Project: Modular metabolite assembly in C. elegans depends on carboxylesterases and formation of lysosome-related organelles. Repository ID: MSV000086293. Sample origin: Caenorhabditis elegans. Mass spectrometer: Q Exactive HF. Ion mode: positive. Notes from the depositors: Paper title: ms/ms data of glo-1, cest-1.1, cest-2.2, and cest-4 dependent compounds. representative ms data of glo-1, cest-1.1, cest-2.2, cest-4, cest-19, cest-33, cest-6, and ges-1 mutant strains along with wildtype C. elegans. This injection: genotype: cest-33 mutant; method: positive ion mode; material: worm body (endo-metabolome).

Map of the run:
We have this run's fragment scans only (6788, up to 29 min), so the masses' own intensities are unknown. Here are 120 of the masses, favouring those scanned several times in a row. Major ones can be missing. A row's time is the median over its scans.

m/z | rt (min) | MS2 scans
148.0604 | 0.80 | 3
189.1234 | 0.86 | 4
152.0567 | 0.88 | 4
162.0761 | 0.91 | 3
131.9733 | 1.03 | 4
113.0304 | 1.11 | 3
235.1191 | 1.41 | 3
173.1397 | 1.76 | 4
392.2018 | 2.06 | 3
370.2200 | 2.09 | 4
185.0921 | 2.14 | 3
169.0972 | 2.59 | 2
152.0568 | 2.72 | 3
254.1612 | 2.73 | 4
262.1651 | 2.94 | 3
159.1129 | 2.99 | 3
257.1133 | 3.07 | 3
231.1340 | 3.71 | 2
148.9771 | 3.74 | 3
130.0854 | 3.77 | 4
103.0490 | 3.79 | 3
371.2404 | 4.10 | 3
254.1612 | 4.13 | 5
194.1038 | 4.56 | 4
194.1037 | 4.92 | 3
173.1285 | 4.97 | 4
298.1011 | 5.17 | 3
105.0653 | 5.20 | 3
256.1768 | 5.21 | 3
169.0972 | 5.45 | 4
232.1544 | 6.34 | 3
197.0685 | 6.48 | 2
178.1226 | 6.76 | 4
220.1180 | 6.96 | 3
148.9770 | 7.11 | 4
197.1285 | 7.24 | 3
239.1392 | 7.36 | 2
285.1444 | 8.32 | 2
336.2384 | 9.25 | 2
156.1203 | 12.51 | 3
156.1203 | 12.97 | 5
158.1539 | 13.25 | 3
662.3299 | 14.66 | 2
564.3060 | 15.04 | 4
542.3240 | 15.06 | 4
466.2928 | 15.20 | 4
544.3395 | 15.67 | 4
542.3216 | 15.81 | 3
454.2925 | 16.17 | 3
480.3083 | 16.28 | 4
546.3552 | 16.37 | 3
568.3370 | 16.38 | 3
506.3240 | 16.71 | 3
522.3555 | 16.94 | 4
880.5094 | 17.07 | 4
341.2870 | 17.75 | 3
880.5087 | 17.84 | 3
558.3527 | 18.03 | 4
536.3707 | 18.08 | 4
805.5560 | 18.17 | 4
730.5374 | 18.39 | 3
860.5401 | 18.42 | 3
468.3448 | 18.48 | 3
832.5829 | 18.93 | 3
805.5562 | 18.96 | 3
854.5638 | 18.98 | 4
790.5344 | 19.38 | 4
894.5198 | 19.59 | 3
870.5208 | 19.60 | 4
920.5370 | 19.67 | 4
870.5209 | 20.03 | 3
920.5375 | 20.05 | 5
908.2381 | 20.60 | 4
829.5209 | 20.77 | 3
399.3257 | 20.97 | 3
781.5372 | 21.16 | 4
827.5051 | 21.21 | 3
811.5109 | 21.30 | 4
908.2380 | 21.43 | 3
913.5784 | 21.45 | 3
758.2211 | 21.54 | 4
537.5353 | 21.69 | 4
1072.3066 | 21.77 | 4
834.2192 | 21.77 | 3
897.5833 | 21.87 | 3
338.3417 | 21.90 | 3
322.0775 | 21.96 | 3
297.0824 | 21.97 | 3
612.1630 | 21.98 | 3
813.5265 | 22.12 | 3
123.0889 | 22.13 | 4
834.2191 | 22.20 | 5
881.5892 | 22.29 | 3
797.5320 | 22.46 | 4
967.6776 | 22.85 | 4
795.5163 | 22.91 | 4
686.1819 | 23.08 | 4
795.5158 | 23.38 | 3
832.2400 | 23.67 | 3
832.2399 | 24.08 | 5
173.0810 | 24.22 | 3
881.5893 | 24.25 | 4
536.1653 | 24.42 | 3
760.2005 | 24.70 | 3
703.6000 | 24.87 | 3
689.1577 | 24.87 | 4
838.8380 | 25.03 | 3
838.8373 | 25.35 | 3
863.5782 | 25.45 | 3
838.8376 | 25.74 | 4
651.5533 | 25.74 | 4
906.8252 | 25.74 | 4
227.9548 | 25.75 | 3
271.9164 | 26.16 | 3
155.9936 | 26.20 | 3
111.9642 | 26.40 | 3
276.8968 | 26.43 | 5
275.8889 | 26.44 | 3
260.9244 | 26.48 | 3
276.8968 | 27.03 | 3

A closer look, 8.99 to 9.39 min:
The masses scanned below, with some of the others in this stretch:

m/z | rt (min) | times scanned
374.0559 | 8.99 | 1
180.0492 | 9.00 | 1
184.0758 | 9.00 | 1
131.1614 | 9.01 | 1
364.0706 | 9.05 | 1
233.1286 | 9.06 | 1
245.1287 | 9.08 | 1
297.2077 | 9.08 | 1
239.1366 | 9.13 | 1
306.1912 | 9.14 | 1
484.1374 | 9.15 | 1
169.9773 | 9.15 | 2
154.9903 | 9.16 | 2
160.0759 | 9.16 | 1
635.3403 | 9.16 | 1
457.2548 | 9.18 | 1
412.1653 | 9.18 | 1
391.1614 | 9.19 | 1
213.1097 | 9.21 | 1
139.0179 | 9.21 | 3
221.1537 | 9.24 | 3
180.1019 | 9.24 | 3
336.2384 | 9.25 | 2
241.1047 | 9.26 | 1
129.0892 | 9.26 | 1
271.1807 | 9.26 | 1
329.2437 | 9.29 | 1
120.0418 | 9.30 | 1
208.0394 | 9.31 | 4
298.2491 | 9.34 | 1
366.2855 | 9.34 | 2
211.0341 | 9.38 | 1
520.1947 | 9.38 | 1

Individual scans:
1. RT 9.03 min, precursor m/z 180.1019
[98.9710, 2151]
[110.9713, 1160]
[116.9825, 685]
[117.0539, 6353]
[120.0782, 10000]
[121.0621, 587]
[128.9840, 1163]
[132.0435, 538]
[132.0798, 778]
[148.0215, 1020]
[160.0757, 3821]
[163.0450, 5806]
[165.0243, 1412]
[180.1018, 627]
Fragment formulas: 132.0798 C9H10N+, 132.0435 C8H6NO+. Ion formula C10H14NO2+; adduct and structure open. Some main peaks are unassigned, so the spectrum may be mixed.

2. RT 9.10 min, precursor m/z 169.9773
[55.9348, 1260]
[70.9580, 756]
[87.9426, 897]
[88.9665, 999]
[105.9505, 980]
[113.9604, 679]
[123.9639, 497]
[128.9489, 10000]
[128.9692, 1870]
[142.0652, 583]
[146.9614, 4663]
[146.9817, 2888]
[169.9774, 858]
Likely inorganic or metal-containing ion. (p = 0.80)

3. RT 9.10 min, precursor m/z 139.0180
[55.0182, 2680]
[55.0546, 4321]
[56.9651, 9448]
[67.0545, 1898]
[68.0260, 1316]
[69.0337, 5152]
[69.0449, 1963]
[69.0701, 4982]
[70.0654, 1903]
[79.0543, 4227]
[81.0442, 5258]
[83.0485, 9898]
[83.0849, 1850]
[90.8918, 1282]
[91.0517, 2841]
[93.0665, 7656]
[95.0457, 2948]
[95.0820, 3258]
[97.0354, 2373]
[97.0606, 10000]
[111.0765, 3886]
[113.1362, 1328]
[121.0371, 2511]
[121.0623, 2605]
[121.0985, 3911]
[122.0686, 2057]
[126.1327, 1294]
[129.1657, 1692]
Formula: undetermined. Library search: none.

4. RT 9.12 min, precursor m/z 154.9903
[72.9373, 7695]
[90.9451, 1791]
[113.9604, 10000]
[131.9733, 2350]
Likely inorganic or metal-containing ion. (p = 0.80)

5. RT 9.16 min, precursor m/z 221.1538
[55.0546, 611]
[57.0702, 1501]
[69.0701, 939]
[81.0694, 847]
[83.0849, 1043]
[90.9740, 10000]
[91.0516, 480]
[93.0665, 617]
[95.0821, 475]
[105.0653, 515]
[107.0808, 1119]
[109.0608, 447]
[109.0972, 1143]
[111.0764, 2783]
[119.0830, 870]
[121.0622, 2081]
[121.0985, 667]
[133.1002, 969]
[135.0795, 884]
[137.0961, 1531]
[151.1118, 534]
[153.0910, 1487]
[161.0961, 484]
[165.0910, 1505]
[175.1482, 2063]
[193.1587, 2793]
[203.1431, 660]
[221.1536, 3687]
Mass differences fit CO to 193.1587, CH2O2 to 175.1482, C4H8 to 165.0910, C5H8 to 153.0910. Best ion formula, uncertain: C14H21O2+. The call may need more than this one scan. Some main peaks are unassigned, so the spectrum may be mixed.

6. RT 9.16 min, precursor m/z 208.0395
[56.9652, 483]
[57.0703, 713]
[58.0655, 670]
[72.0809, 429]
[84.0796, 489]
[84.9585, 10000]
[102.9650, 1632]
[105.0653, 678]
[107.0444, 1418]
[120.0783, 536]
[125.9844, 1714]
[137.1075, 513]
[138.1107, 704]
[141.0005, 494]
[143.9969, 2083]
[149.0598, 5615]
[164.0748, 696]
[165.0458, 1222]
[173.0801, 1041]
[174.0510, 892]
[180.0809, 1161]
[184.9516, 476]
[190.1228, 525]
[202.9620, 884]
Likely inorganic or metal-containing ion. (p = 0.80)

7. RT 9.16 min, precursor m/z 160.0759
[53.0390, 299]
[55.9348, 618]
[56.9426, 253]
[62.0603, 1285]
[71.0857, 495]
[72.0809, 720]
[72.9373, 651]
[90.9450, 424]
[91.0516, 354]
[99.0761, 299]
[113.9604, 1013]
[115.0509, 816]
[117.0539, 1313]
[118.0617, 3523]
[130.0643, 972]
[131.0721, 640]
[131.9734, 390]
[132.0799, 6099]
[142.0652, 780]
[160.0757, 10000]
Mass differences fit H2O to 142.0652, CO to 132.0799, CH2O to 130.0643. Best ion formula, uncertain: C10H10NO+. The call may need more than this one scan.

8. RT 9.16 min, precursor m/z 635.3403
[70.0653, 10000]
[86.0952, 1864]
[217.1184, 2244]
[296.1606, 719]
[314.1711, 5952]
C30H47N6O9+; most likely C30H46N6O9 as [M+H]+. No structure assigned. (p = 0.79).
Chance of each structure for C30H46N6O9 [M+H]+:
  CC(C)CC(NC(=O)C1CCCN1C(=O)C1CCC(=O)N1)C(=O)N1CCCC1C(=O)N1CCCC1C(=O)NC(C(=O)O)C(C)O (in silico) 0.12
  something else 0.88

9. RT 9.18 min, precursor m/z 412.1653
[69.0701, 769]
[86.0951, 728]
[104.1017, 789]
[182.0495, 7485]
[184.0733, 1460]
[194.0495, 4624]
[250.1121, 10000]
Assigned product ions: 250.1121 C7H16N5O5+, 86.0951 C5H12N+, 69.0701 C5H9+. C17H26N5O5S+; most likely C17H25N5O5S as [M+H]+. No structure assigned. (p = 0.87).
Chance of each structure for C17H25N5O5S [M+H]+:
  CSc1nc(NCC=C(C)C)c2ncn(C3OC(CO)C(O)C(O)C3O)c2n1 (in silico) 0.21
  something else 0.79

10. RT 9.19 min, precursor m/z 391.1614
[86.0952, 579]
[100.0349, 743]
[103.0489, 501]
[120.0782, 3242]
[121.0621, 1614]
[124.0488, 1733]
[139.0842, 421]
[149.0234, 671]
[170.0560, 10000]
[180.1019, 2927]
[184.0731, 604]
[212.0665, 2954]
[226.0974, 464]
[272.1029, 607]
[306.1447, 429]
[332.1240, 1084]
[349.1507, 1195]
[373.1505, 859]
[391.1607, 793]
Peaks explained: 124.0488 C5H6N3O+, 103.0489 C3H7N2O2+, 86.0952 C5H12N+. C18H23N4O6+; most likely C18H22N4O6 as [M+H]+. No structure assigned. (p = 0.93) Class: Carboxylic acids and derivatives.

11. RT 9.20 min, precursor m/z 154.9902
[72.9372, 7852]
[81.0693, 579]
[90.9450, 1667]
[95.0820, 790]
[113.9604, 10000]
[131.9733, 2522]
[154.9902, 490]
Likely inorganic or metal-containing ion. (p = 0.80)

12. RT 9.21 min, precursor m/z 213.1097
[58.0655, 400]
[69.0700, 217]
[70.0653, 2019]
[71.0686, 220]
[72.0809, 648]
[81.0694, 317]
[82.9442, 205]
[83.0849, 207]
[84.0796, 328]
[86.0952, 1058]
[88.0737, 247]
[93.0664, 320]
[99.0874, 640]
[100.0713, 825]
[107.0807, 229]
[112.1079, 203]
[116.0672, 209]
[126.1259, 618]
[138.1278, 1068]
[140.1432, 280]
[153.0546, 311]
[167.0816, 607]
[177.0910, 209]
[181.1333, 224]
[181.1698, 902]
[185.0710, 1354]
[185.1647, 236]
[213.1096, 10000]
Fragments with one fitting formula: 107.0807 C3H11N2O2+, 83.0849 C6H11+, 81.0694 C6H9+. Formula: undetermined. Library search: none.

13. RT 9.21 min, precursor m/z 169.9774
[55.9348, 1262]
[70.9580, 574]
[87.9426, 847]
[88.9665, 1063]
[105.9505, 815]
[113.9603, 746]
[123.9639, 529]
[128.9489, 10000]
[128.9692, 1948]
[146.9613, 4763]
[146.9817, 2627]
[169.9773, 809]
Likely inorganic or metal-containing ion. (p = 0.80)

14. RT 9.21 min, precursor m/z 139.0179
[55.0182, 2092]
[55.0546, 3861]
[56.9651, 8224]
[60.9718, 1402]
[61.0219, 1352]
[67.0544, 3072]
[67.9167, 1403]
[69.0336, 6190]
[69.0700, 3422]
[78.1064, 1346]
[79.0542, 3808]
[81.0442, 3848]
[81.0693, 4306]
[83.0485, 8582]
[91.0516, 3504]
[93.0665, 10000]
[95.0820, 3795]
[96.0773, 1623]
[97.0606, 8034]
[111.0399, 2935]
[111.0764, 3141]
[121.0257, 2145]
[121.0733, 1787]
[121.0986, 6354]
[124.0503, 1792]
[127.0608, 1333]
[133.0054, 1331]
Formula: undetermined. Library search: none.

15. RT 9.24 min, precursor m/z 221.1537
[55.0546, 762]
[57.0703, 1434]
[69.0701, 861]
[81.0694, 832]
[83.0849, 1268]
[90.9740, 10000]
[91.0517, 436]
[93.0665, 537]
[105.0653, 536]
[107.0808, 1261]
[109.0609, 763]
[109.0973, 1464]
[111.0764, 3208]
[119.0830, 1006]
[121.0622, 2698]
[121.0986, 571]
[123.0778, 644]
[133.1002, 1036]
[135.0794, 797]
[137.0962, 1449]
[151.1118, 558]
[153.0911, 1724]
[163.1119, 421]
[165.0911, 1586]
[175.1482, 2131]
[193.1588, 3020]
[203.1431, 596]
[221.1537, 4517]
Mass differences fit CH2O2 to 175.1482, C4H8 to 165.0911, C5H8 to 153.0911. Best ion formula, uncertain: C14H21O2+. The call may need more than this one scan.

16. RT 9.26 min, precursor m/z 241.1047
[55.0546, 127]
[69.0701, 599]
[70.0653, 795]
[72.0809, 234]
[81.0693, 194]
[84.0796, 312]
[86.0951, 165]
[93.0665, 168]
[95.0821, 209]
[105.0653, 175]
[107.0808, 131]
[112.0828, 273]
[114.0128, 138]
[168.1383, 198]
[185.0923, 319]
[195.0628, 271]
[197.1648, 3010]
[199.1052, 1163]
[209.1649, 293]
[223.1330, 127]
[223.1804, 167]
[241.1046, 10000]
Fragments with one fitting formula: 105.0653 C3H9N2O2+, 81.0693 C6H9+. Formula: undetermined. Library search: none.

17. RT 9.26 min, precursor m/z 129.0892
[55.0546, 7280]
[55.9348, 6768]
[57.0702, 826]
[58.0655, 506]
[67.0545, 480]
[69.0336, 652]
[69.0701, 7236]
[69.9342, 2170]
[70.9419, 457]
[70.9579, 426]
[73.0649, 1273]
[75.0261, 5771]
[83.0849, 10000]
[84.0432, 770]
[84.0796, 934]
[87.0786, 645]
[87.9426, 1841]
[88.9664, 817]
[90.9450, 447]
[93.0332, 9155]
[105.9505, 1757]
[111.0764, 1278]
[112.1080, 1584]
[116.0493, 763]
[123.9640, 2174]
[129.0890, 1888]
Fragments with one fitting formula: 83.0849 C6H11+. Formula: undetermined. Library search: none.

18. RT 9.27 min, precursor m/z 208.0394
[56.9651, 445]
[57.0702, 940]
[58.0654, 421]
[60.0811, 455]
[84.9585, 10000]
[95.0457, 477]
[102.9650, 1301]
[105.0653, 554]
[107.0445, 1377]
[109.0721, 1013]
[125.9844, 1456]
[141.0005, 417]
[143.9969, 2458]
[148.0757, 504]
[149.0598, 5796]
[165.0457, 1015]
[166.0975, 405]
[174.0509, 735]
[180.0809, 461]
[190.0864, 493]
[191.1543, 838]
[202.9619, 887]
Likely inorganic or metal-containing ion. (p = 0.80)

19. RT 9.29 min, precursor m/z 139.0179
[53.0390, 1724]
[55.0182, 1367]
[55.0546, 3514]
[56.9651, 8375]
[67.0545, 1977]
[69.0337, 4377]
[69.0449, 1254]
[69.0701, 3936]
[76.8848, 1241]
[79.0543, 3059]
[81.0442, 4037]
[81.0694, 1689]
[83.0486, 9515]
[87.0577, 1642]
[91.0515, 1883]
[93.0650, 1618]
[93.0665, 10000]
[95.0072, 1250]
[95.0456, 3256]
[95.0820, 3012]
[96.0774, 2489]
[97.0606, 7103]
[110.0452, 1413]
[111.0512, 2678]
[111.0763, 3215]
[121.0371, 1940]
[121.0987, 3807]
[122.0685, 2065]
Formula: undetermined. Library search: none.

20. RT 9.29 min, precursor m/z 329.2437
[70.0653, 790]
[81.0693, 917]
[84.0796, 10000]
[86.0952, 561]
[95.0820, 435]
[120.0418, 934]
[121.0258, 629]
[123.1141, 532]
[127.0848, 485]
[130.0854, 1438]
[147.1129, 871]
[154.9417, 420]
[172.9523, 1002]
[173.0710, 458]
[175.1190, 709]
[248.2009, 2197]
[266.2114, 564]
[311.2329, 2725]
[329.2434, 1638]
Fragments with one fitting formula: 130.0854 C6H12NO2+, 81.0693 C6H9+. Formula: undetermined. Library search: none.

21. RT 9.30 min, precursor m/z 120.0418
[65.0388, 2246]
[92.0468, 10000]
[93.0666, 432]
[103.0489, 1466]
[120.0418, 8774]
Mass differences fit CO to 92.0468. Best ion formula, uncertain: C5H7NNaO+. (p = 0.55)

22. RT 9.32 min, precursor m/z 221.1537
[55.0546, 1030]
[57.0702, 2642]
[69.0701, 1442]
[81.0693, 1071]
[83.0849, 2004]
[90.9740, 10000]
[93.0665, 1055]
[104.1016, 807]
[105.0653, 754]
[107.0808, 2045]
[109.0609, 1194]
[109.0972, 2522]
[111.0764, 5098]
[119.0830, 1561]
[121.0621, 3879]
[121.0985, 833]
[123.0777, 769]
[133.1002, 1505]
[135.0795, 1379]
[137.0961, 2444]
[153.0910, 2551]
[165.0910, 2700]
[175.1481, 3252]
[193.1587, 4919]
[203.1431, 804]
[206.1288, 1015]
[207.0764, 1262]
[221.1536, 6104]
Mass differences fit CH2O2 to 175.1481, C4H8 to 165.0910, C5H8 to 153.0910. Best ion formula, uncertain: C14H21O2+. The call may need more than this one scan.

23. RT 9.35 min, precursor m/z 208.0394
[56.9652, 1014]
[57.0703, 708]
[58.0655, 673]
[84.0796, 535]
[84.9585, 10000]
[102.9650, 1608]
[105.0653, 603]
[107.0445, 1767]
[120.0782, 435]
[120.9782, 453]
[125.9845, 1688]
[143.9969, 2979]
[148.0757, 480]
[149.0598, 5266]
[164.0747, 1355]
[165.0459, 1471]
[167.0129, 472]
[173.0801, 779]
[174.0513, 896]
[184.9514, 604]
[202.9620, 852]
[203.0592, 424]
Likely inorganic or metal-containing ion. (p = 0.80)

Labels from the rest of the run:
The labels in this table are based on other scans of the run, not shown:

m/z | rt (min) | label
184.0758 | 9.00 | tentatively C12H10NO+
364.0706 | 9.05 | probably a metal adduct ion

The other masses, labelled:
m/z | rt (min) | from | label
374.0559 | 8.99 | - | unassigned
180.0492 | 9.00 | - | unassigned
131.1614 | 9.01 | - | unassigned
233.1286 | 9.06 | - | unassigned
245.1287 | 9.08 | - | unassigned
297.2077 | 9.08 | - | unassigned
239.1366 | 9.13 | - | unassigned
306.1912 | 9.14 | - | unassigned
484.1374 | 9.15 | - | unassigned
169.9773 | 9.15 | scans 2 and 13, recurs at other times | probably an inorganic or metal-containing ion (perhaps background, or a peak's tail)
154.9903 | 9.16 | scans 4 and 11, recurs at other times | probably an inorganic or metal-containing ion (perhaps background, or a peak's tail)
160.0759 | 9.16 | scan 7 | tentatively C10H10NO+
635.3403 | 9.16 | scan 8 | probably C30H46N6O9 [M+H]+
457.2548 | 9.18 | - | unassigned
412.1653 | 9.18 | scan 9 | probably C17H25N5O5S [M+H]+
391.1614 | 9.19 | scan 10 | probably C18H22N4O6 [M+H]+
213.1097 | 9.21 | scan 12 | unassigned
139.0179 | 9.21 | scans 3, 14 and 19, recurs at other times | unassigned (perhaps background, or a peak's tail)
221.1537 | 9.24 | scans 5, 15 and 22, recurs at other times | tentatively C14H21O2+ (the spectrum may be mixed) (perhaps background, or a peak's tail)
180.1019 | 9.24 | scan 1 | probably C10H14NO2+ (the spectrum may be mixed)
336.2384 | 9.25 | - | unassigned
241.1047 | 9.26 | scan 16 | unassigned
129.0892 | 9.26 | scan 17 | unassigned
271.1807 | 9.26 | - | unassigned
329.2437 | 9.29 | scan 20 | unassigned
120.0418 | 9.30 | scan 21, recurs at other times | tentatively C5H7NNaO+ (perhaps background, or a peak's tail)
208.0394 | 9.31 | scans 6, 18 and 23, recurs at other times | probably an inorganic or metal-containing ion (perhaps background, or a peak's tail)
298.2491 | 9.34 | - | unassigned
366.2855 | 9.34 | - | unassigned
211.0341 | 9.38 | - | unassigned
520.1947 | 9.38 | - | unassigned